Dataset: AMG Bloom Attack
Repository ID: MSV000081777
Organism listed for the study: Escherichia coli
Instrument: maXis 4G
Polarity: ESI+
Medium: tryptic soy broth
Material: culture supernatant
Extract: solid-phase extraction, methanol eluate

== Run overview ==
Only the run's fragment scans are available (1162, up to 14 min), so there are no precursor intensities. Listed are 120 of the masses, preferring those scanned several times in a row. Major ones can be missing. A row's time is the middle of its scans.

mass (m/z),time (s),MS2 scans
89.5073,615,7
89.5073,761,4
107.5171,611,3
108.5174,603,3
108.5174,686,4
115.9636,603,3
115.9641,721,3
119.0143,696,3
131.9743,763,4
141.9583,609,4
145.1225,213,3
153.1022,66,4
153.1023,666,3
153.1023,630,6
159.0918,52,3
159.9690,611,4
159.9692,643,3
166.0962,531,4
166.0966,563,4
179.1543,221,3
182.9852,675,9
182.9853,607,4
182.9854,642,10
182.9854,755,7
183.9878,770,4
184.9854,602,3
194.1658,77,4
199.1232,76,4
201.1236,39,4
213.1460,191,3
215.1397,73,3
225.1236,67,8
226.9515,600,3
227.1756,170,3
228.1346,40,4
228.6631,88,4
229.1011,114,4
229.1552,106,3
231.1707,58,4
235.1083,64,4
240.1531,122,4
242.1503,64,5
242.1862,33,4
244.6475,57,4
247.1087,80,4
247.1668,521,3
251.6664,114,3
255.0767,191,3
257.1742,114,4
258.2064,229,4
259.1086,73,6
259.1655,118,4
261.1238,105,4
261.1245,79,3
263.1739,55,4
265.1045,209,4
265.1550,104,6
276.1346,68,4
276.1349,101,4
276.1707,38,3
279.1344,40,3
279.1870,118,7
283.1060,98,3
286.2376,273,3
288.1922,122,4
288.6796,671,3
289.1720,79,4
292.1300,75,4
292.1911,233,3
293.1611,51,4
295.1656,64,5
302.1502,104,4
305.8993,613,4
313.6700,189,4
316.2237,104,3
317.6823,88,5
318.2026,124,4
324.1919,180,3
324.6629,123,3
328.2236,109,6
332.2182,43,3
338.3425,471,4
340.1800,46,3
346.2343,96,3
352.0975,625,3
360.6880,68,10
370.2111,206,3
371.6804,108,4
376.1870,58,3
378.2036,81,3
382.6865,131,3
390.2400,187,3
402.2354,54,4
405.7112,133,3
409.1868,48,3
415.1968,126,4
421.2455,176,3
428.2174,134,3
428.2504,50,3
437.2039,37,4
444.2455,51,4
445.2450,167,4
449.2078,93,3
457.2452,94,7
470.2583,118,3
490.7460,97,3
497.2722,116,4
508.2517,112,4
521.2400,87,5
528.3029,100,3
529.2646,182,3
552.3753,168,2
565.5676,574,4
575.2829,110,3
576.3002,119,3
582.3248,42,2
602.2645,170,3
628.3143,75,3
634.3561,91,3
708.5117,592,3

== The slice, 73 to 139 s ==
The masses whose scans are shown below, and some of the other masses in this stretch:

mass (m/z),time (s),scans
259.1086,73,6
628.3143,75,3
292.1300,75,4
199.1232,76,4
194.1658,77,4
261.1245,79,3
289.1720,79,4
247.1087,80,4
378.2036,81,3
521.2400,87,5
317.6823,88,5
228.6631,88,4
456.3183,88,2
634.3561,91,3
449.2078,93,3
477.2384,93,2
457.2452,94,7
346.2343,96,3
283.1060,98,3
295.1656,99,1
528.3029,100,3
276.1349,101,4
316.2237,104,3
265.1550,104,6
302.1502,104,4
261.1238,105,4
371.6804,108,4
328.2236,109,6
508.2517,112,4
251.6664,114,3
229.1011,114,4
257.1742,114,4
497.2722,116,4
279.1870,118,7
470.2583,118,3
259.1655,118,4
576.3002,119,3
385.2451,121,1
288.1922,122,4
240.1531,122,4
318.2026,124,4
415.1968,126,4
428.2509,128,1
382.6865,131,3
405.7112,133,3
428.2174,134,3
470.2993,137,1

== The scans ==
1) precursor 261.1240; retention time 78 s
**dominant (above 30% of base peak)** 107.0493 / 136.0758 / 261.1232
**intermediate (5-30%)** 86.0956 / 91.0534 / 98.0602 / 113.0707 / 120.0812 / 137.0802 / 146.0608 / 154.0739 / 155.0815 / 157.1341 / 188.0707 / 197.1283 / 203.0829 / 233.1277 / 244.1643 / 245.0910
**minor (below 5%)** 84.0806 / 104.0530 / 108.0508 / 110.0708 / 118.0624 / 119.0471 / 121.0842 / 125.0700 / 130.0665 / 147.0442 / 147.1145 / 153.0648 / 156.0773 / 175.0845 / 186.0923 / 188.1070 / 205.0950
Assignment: [M+H]+ of C14H16N2O3. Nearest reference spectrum cyclo(tyrosyl-prolyl), O=C1C(Cc2ccc(O)cc2)N=C(O)C2CCCN12; the fit is partial, so an isomer is as likely.
Assigned peaks: 261.1232 C14H17N2O3+ (precursor) | 233.1277 C13H17N2O2+ (CO lost) | 188.1070 C12H14NO+ (C2H3NO2 lost) | 155.0815 C7H11N2O2+ | 154.0739 C7H10N2O2+• | 153.0648 C7H9N2O2+ | 147.0442 C9H7O2+ | 136.0758 C8H10NO+ | 125.0700 C6H9N2O+ | 113.0707 C5H9N2O+ | 107.0493 C7H7O+ | 98.0602 C5H8NO+ | 91.0534 C7H7+

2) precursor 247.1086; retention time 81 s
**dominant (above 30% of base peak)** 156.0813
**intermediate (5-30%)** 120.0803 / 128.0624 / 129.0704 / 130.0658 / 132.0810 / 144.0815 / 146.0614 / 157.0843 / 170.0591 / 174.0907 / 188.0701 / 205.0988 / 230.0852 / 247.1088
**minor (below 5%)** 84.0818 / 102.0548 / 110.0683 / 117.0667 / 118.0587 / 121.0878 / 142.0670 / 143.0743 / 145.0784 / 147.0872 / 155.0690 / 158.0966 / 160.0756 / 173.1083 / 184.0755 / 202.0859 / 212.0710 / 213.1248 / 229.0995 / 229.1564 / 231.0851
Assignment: Ion C13H15N2O3+, likely [M+H]+ of C13H14N2O3; structure open.
Assigned peaks: 247.1088 C13H15N2O3+ (precursor) | 188.0701 C11H10NO2+ (C2H5NO lost) | 174.0907 C11H12NO+ (C2H3NO2 lost) | 170.0591 C11H8NO+ (C2H7NO2 lost) | 156.0813 C11H10N+ (C2H5NO3 lost) | 144.0815 C10H10N+ | 132.0810 C9H10N+ | 130.0658 C9H8N+ | 129.0704 C10H9+ | 120.0803 C8H10N+ | 102.0548 C4H8NO2+
Chance of each structure for C13H14N2O3 [M+H]+: O=C(O)C1Cc2c([nH]c3ccccc23)C(CO)N1: 0.43 | 2-amino-5-(1H-indol-3-yl)-4-oxopentanoic acid, NC(CC(=O)Cc1c[nH]c2ccccc12)C(=O)O: 0.04 | none of these: 0.53

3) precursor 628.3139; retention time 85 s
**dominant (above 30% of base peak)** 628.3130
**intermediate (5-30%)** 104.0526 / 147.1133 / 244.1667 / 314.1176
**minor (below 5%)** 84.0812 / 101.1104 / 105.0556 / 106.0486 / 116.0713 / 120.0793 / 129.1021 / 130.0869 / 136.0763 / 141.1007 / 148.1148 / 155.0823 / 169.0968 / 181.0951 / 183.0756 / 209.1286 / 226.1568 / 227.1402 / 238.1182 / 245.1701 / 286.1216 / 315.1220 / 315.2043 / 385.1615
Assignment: Ion C27H46N7O8S+, likely [M+H]+ of C27H45N7O8S; structure open. Likely class: Polypeptides.
Assigned peaks: 628.3130 C27H46N7O8S+ (precursor) | 238.1182 C11H16N3O3+ | 169.0968 C8H13N2O2+ | 147.1133 C6H15N2O2+ | 130.0869 C6H12NO2+ | 129.1021 C6H13N2O+ | 104.0526 C4H10NS+ | 84.0812 C5H10N+
Chance of each structure for C27H45N7O8S [M+H]+: CSCCC(NC(=O)C(C)NC(=O)C1CCC(=O)N1)C(=O)NC(C)C(=O)N1CCCC1C(=O)NC(CCCCN)C(=O)O (in silico): 0.20 | none of these: 0.80

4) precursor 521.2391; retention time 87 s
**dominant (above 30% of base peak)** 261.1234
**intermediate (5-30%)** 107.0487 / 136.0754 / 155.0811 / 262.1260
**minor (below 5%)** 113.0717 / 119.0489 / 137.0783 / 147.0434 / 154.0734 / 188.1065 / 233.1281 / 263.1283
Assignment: Composition C28H33N4O6+; not identified further. Likely class: Carboxylic acids and derivatives.
Assigned peaks: 261.1234 C14H17N2O3+ | 233.1281 C13H17N2O2+ | 155.0811 C7H11N2O2+ | 136.0754 C8H10NO+ | 107.0487 C7H7O+

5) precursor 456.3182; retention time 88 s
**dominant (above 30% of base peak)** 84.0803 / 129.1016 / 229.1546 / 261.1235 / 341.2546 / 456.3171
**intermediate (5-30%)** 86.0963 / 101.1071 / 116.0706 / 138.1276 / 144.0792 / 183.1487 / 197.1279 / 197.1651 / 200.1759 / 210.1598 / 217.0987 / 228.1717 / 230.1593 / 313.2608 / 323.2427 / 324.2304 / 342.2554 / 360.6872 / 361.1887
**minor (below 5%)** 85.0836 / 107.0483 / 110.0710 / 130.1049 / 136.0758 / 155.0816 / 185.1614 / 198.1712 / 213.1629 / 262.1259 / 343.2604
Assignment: Ion C22H42N5O5+, likely [M+H]+ of C22H41N5O5; structure open.
Assigned peaks: 456.3171 C22H42N5O5+ (precursor) | 341.2546 C17H33N4O3+ | 323.2427 C17H31N4O2+ | 229.1546 C11H21N2O3+ | 213.1629 C16H21+ | 210.1598 C11H20N3O+ | 200.1759 C10H22N3O+ | 197.1651 C11H21N2O+ | 197.1279 C10H17N2O2+ | 183.1487 C10H19N2O+ | 138.1276 C9H16N+ | 136.0758 C8H10NO+ | 129.1016 C6H13N2O+ | 116.0706 C5H10NO2+ | 110.0710 C5H8N3+ | 107.0483 C7H7O+ | 101.1071 C5H13N2+ | 86.0963 C5H12N+ | 84.0803 C5H10N+
Chance of each structure for C22H41N5O5 [M+H]+: CC(C)CC(NC(=O)C(NC(=O)C(N)CCCCN)C(C)C)C(=O)N1CCCC1C(=O)O (in silico): 0.09 | CCC(C)C(NC(=O)C(NC(=O)C(N)CCCCN)C(C)C)C(=O)N1CCCC1C(=O)O (in silico): 0.03 | none of these: 0.88

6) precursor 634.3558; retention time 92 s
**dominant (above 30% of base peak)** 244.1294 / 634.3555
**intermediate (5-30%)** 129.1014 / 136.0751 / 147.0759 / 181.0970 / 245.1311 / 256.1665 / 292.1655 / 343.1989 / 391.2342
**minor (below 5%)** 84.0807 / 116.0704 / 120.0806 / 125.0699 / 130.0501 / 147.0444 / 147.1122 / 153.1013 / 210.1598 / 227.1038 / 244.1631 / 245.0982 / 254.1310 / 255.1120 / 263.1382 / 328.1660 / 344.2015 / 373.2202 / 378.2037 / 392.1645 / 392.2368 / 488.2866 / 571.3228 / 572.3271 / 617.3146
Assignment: Ion C30H48N7O8+, likely [M+H]+ of C30H47N7O8; structure open. Likely class: Carboxylic acids and derivatives.
Assigned peaks: 634.3555 C30H48N7O8+ (precursor) | 571.3228 C29H43N6O6+ (CH5NO2 lost) | 292.1655 C15H22N3O3+ | 181.0970 C9H13N2O2+ | 147.0759 C5H11N2O3+ | 136.0751 C8H10NO+ | 129.1014 C6H13N2O+ | 84.0807 C5H10N+
Chance of each structure for C30H47N7O8 [M+H]+: CC(C)C(NC(=O)C(CCCCN)NC(=O)C(N)Cc1ccc(O)cc1)C(=O)N1CCCC1C(=O)NC(CCC(N)=O)C(=O)O (in silico): 0.21 | CC(C)C(NC(=O)C(Cc1ccc(O)cc1)NC(=O)C(N)CCCCN)C(=O)N1CCCC1C(=O)NC(CCC(N)=O)C(=O)O (in silico): 0.04 | none of these: 0.75

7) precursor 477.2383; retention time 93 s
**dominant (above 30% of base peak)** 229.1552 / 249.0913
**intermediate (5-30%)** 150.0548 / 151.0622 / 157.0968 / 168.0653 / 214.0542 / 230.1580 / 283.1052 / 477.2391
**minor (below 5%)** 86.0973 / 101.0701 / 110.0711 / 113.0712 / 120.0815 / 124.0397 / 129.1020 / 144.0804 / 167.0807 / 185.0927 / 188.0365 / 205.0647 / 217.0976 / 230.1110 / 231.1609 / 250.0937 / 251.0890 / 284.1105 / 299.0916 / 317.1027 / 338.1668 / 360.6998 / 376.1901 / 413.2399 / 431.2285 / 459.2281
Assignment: Ion C20H37N4O7S+, likely [M+H]+ of C20H36N4O7S; structure open. Likely class: Polypeptides.
Assigned peaks: 477.2391 C20H37N4O7S+ (precursor) | 283.1052 C8H19N4O5S+ | 229.1552 C11H21N2O3+ | 168.0653 C8H10NO3+ | 157.0968 C7H13N2O2+ | 150.0548 C8H8NO2+
Chance of each structure for C20H36N4O7S [M+H]+: CCC(C)C(NC(=O)C1CCCN1C(=O)C(CCS(C)=O)NC(=O)C(N)C(C)O)C(=O)O (in silico): 0.08 | CC(C)CC(NC(=O)C1CCCN1C(=O)C(CCS(C)=O)NC(=O)C(N)C(C)O)C(=O)O (in silico): 0.03 | none of these: 0.89

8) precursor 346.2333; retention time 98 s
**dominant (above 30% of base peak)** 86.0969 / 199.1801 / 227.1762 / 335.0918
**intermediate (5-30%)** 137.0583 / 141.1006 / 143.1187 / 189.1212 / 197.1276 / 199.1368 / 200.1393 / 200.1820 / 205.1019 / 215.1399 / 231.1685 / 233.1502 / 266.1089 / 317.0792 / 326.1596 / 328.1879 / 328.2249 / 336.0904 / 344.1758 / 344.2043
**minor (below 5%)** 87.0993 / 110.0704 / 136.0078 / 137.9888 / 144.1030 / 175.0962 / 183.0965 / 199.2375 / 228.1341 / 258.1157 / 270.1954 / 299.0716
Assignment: Ion C16H32N3O5+, likely [M+H]+ of C16H31N3O5; structure open. Likely class: Polypeptides.
Assigned peaks: 233.1502 C10H21N2O4+ | 231.1685 C11H23N2O3+ | 228.1341 C10H18N3O3+ | 227.1762 C12H23N2O2+ | 215.1399 C10H19N2O3+ | 200.1393 C9H18N3O2+ | 199.1801 C11H23N2O+ | 197.1276 C10H17N2O2+ | 183.0965 C5H15N2O5+ | 175.0962 C8H15O4+ | 110.0704 C5H8N3+ | 86.0969 C5H12N+

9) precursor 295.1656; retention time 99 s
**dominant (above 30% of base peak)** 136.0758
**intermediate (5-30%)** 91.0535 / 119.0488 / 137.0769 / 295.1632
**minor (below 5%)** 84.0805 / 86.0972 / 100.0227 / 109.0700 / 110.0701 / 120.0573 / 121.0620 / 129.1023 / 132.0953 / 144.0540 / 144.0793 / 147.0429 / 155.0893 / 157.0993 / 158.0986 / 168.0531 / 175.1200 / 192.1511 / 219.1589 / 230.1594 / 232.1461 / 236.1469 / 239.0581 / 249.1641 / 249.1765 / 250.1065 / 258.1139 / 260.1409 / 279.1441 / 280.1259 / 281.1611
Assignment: [M+H]+ of C15H22N2O4: H-Tyr-Leu-OH, CC(C)CC(NC(=O)C(N)Cc1ccc(O)cc1)C(=O)O, or an isomer much like it. Likely class: Carboxylic acids and derivatives.
Assigned peaks: 295.1632 C15H23N2O4+ (precursor) | 136.0758 C8H10NO+ | 119.0488 C8H7O+ | 91.0535 C7H7+
Chance of each structure for C15H22N2O4 [M+H]+: H-Tyr-Leu-OH, CC(C)CC(NC(=O)C(N)Cc1ccc(O)cc1)C(=O)O: 0.39 | H-Tyr-Ile-OH, CCC(C)C(NC(=O)C(N)Cc1ccc(O)cc1)C(=O)O: 0.09 | none of these: 0.52

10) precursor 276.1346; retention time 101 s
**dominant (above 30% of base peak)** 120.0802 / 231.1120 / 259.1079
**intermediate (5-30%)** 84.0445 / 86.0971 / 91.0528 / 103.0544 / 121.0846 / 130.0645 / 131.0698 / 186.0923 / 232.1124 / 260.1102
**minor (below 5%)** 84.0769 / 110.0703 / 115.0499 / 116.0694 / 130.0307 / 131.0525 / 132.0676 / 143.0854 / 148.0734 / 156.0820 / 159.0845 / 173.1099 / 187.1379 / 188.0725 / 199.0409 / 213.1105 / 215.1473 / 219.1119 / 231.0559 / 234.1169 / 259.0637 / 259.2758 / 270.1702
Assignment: Composition C14H18N3O3+; not identified further. Likely class: Carboxylic acids and derivatives.
Assigned peaks: 259.1079 C14H15N2O3+ (NH3 lost) | 231.1120 C13H15N2O2+ (CH3NO lost) | 131.0698 C6H11O3+ | 130.0645 C9H8N+ | 120.0802 C8H10N+ | 116.0694 C5H10NO2+ | 103.0544 C8H7+ | 86.0971 C5H12N+ | 84.0445 C4H6NO+

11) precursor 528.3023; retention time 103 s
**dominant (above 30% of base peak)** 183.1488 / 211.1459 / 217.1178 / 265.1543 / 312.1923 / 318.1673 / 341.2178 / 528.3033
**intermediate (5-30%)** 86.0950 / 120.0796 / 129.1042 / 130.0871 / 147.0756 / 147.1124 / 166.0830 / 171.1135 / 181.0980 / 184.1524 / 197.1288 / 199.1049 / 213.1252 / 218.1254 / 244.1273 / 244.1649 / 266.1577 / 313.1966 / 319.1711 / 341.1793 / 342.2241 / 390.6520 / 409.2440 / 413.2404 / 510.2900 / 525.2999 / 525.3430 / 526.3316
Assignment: Ion C24H42N5O8+, likely [M+H]+ of C24H41N5O8; structure open. Likely class: Polypeptides.
Assigned peaks: 528.3033 C24H42N5O8+ (precursor) | 510.2900 C24H40N5O7+ (H2O lost) | 413.2404 C19H33N4O6+ | 409.2440 C20H33N4O5+ | 341.1793 C15H25N4O5+ | 265.1543 C14H21N2O3+ | 244.1649 C11H22N3O3+ | 244.1273 C10H18N3O4+ | 217.1178 C9H17N2O4+ | 213.1252 C13H15N3+• | 197.1288 C10H17N2O2+ | 183.1488 C10H19N2O+ | 181.0980 C9H13N2O2+ | 171.1135 C8H15N2O2+ | 147.1124 C6H15N2O2+ | 147.0756 C5H11N2O3+ | 130.0871 C6H12NO2+ | 120.0796 C8H10N+

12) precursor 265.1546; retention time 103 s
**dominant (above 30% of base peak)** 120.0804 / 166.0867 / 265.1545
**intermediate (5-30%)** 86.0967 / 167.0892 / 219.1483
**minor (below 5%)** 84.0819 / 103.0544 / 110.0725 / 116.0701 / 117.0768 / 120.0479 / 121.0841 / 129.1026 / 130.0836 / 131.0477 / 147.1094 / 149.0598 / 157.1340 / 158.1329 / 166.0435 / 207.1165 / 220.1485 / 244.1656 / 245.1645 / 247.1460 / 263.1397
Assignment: Level 3: related to the [M+H]+ ion of Glycyl-L-phenylalanine, NCC(=O)NC(Cc1ccccc1)C(=O)O, with +C3H6 (+42.0470 Da). Likely C14H20N2O3, observed as [M+H]+. The link is tentative.
Assigned peaks: 265.1545 C14H21N2O3+ (precursor) | 219.1483 C13H19N2O+ (CH2O2 lost) | 166.0867 C9H12NO2+ (C5H9NO lost) | 149.0598 C9H9O2+ | 131.0477 C9H7O+ | 129.1026 C6H13N2O+ | 120.0804 C8H10N+ | 103.0544 C8H7+ | 86.0967 C5H12N+

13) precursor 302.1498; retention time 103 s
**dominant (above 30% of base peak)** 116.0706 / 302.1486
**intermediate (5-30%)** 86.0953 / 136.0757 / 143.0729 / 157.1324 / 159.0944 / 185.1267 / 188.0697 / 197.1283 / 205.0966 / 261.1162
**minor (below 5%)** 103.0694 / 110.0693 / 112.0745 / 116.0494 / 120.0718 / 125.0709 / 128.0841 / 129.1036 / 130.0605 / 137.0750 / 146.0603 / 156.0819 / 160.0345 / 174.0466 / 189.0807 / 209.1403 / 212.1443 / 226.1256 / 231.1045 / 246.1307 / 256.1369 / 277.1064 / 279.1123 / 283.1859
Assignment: Ion C16H20N3O3+, likely [M+H]+ of C16H19N3O3; structure open. Likely class: Carboxylic acids and derivatives.
Assigned peaks: 302.1486 C16H20N3O3+ (precursor) | 212.1443 C15H18N+ (CH2N2O3 lost) | 205.0966 C11H13N2O2+ (C5H7NO lost) | 197.1283 C10H17N2O2+ | 188.0697 C11H10NO2+ | 146.0603 C9H8NO+ | 143.0729 C10H9N+• | 136.0757 C8H10NO+ | 130.0605 C4H8N3O2+ | 125.0709 C6H9N2O+ | 116.0706 C5H10NO2+ | 116.0494 C8H6N+ | 112.0745 C6H10NO+ | 86.0953 C5H12N+
Chance of each structure for C16H19N3O3 [M+H]+: prolyltryptophan, O=C(O)C(Cc1c[nH]c2ccccc12)NC(=O)C1CCCN1: 0.47 | trp-pro, NC(Cc1c[nH]c2ccccc12)C(=O)N1CCCC1C(=O)O: 0.06 | none of these: 0.47

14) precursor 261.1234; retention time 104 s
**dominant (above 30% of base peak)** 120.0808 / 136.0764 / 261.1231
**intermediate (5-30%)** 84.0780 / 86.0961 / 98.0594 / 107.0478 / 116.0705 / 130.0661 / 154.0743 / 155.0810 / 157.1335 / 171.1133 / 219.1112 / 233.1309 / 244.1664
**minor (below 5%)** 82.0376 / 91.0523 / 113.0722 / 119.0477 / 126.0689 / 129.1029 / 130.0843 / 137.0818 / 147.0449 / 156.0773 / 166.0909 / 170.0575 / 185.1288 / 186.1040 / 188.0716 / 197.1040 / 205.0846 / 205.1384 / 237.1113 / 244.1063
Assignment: [M+H]+ of C14H16N2O3: cyclo(tyrosyl-prolyl), O=C1NC(Cc2ccc(O)cc2)C(=O)N2CCCC12, or an isomer much like it.
Assigned peaks: 261.1231 C14H17N2O3+ (precursor) | 219.1112 C12H15N2O2+ (C2H2O lost) | 205.0846 C12H13O3+ (C2H4N2 lost) | 155.0810 C7H11N2O2+ | 154.0743 C7H10N2O2+• | 136.0764 C8H10NO+ | 129.1029 C6H13N2O+ | 120.0808 C8H10N+ | 116.0705 C5H10NO2+ | 107.0478 C7H7O+ | 98.0594 C5H8NO+ | 86.0961 C5H12N+
Chance of each structure for C14H16N2O3 [M+H]+: cyclo(tyrosyl-prolyl), O=C1NC(Cc2ccc(O)cc2)C(=O)N2CCCC12: 0.47 | O=C1NC2CCCN(C2=O)C1Cc1ccc(O)cc1: 0.05 | none of these: 0.48

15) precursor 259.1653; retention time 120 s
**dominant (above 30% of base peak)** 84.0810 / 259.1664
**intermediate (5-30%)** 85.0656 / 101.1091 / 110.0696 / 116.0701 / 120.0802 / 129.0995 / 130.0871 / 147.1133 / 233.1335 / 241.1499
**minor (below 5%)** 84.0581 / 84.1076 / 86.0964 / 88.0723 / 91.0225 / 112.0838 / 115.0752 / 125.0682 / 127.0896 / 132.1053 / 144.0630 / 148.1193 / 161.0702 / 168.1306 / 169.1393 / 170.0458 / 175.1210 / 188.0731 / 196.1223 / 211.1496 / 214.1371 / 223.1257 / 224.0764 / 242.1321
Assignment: Ion C12H23N2O4+, likely [M+H]+ of C12H22N2O4; structure open. Likely class: Carboxylic acids and derivatives.
Assigned peaks: 259.1664 C12H23N2O4+ (precursor) | 161.0702 C9H9N2O+ | 147.1133 C6H15N2O2+ | 120.0802 C8H10N+ | 116.0701 C5H10NO2+ | 115.0752 C6H11O2+ | 86.0964 C5H12N+ | 85.0656 C5H9O+ | 84.0810 C5H10N+
Chance of each structure for C12H22N2O4 [M+H]+: N6-Cyclopentyloxycarbon-yl-lysine (Cyc), NC(CCCCNC(=O)OC1CCCC1)C(=O)O: 0.19 | NCCCCC(NC(=O)C1CCOCC1)C(=O)O (in silico): 0.05 | none of these: 0.76

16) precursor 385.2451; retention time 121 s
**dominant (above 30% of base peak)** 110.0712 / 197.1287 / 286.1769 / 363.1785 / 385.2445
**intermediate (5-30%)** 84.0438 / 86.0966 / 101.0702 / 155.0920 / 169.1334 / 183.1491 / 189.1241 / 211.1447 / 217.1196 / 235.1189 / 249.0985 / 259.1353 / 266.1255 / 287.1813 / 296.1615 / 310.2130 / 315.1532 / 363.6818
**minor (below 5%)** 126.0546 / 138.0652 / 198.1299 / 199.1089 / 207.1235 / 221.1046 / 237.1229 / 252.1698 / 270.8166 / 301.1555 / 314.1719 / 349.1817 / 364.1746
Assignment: Ion C18H33N4O5+, likely [M+H]+ of C18H32N4O5; structure open. Likely class: Polypeptides.
Assigned peaks: 385.2445 C18H33N4O5+ (precursor) | 314.1719 C14H24N3O5+ (C4H9N lost) | 310.2130 C16H28N3O3+ (C2H5NO2 lost) | 266.1255 C13H18N2O4+• | 211.1447 C11H19N2O2+ | 197.1287 C10H17N2O2+ | 189.1241 C8H17N2O3+ | 183.1491 C10H19N2O+ | 169.1334 C9H17N2O+ | 155.0920 C6H11N4O+ | 110.0712 C5H8N3+ | 101.0702 C4H9N2O+ | 86.0966 C5H12N+ | 84.0438 C4H6NO+
Chance of each structure for C18H32N4O5 [M+H]+: CC(C)CC(NC(=O)C1CCCN1C(=O)C(N)C(C)C)C(=O)NCC(=O)O (in silico): 0.15 | CCC(C)C(NC(=O)C1CCCN1C(=O)C(N)C(C)C)C(=O)NCC(=O)O (in silico): 0.04 | none of these: 0.81

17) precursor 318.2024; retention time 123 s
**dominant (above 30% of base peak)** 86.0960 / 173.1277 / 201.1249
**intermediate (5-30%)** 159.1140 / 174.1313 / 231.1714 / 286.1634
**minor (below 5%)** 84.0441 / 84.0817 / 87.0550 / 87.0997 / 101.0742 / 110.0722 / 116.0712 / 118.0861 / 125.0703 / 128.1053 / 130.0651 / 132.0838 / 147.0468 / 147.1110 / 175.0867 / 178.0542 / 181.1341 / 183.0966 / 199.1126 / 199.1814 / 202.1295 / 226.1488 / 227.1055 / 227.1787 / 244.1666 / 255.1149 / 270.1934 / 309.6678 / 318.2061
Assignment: Ion C14H28N3O5+, likely [M+H]+ of C14H27N3O5; structure open. Likely class: Carboxylic acids and derivatives.
Assigned peaks: 201.1249 C12H15N3+• | 199.1814 C11H23N2O+ | 173.1277 C8H17N2O2+ | 130.0651 C9H8N+ | 125.0703 C6H9N2O+ | 118.0861 C5H12NO2+ | 86.0960 C5H12N+
Chance of each structure for C14H27N3O5 [M+H]+: Ser-Leu-Val, CC(C)CC(NC(=O)C(N)CO)C(=O)NC(C(=O)O)C(C)C: 0.19 | Ser-Ile-Val, CCC(C)C(NC(=O)C(N)CO)C(=O)NC(C(=O)O)C(C)C: 0.11 | none of these: 0.70

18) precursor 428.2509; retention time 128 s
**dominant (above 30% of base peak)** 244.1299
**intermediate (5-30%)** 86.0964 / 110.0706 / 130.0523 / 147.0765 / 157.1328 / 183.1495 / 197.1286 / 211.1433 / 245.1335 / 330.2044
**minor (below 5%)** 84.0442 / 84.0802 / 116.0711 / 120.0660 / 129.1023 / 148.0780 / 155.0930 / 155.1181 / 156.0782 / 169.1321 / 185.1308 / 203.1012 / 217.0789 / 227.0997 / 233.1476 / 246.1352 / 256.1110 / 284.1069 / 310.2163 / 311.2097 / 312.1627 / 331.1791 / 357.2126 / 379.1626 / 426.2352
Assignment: Ion C19H34N5O6+, likely [M+H]+ of C19H33N5O6; structure open.
Assigned peaks: 211.1433 C11H19N2O2+ | 197.1286 C10H17N2O2+ | 185.1308 C14H17+ | 183.1495 C10H19N2O+ | 157.1328 C8H17N2O+ | 147.0765 C5H11N2O3+ | 110.0706 C5H8N3+ | 86.0964 C5H12N+
Chance of each structure for C19H33N5O6 [M+H]+: CCC(C)C(NC(=O)C(C)N)C(=O)N1CCCC1C(=O)NC(CCC(N)=O)C(=O)O (in silico): 0.08 | CC(C)CC(NC(=O)C(C)N)C(=O)N1CCCC1C(=O)NC(CCC(N)=O)C(=O)O (in silico): 0.05 | none of these: 0.87

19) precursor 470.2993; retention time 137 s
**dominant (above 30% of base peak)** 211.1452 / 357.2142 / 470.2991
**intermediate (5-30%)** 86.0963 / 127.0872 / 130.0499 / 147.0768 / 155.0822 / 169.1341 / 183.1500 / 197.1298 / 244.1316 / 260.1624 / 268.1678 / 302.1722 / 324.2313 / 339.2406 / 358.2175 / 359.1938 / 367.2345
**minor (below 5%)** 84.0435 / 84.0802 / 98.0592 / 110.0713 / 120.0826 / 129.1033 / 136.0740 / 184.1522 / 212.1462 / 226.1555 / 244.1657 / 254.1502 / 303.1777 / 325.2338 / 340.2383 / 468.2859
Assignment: Ion C22H40N5O6+, likely [M+H]+ of C22H39N5O6; structure open. Likely class: Polypeptides.
Assigned peaks: 470.2991 C22H40N5O6+ (precursor) | 340.2383 C21H30N3O+ | 324.2313 C20H28N4+• | 268.1678 C15H24O4+• | 254.1502 C12H20N3O3+ | 244.1657 C11H22N3O3+ | 244.1316 C15H18NO2+ | 226.1555 C11H20N3O2+ | 183.1500 C10H19N2O+ | 169.1341 C9H17N2O+ | 155.0822 C7H11N2O2+ | 147.0768 C5H11N2O3+ | 130.0499 C5H8NO3+ | 127.0872 C6H11N2O+ | 110.0713 C5H8N3+ | 98.0592 C5H8NO+ | 86.0963 C5H12N+ | 84.0802 C5H10N+ | 84.0435 C4H6NO+

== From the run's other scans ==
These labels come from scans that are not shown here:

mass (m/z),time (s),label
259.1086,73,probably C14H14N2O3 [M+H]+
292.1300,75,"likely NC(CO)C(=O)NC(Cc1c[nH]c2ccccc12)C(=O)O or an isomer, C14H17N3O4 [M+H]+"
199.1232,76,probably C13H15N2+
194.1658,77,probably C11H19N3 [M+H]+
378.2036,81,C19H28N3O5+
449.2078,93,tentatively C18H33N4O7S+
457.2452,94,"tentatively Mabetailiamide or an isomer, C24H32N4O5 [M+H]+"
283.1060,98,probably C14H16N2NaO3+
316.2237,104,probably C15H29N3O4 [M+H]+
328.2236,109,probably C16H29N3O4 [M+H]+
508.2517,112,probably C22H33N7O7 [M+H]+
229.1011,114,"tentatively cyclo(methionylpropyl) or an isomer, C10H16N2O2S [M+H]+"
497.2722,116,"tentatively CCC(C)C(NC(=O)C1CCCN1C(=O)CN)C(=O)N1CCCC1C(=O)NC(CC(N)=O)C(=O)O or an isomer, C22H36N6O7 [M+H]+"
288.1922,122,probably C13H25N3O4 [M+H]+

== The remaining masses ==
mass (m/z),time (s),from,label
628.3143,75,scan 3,probably C27H45N7O8S [M+H]+
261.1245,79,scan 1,"tentatively cyclo(tyrosyl-prolyl) or an isomer, C14H16N2O3 [M+H]+"
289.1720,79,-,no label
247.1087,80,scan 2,probably C13H14N2O3 [M+H]+
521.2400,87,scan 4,C28H33N4O6+
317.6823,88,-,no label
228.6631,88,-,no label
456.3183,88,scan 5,probably C22H41N5O5 [M+H]+
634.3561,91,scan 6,probably C30H47N7O8 [M+H]+
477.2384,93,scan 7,probably C20H36N4O7S [M+H]+
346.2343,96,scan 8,probably C16H31N3O5 [M+H]+
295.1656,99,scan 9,"H-Tyr-Leu-OH or an isomer, C15H22N2O4 [M+H]+"
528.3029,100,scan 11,probably C24H41N5O8 [M+H]+
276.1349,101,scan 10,C14H18N3O3+
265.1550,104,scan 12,probably C14H20N2O3 [M+H]+
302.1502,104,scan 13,probably C16H19N3O3 [M+H]+
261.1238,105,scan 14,"cyclo(tyrosyl-prolyl) or an isomer, C14H16N2O3 [M+H]+"
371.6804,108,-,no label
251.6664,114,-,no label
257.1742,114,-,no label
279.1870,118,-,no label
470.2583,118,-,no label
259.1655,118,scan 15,probably C12H22N2O4 [M+H]+
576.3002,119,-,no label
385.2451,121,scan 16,probably C18H32N4O5 [M+H]+
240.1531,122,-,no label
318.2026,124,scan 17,probably C14H27N3O5 [M+H]+
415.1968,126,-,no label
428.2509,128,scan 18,probably C19H33N5O6 [M+H]+
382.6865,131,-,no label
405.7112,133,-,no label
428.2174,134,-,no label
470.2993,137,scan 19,probably C22H39N5O6 [M+H]+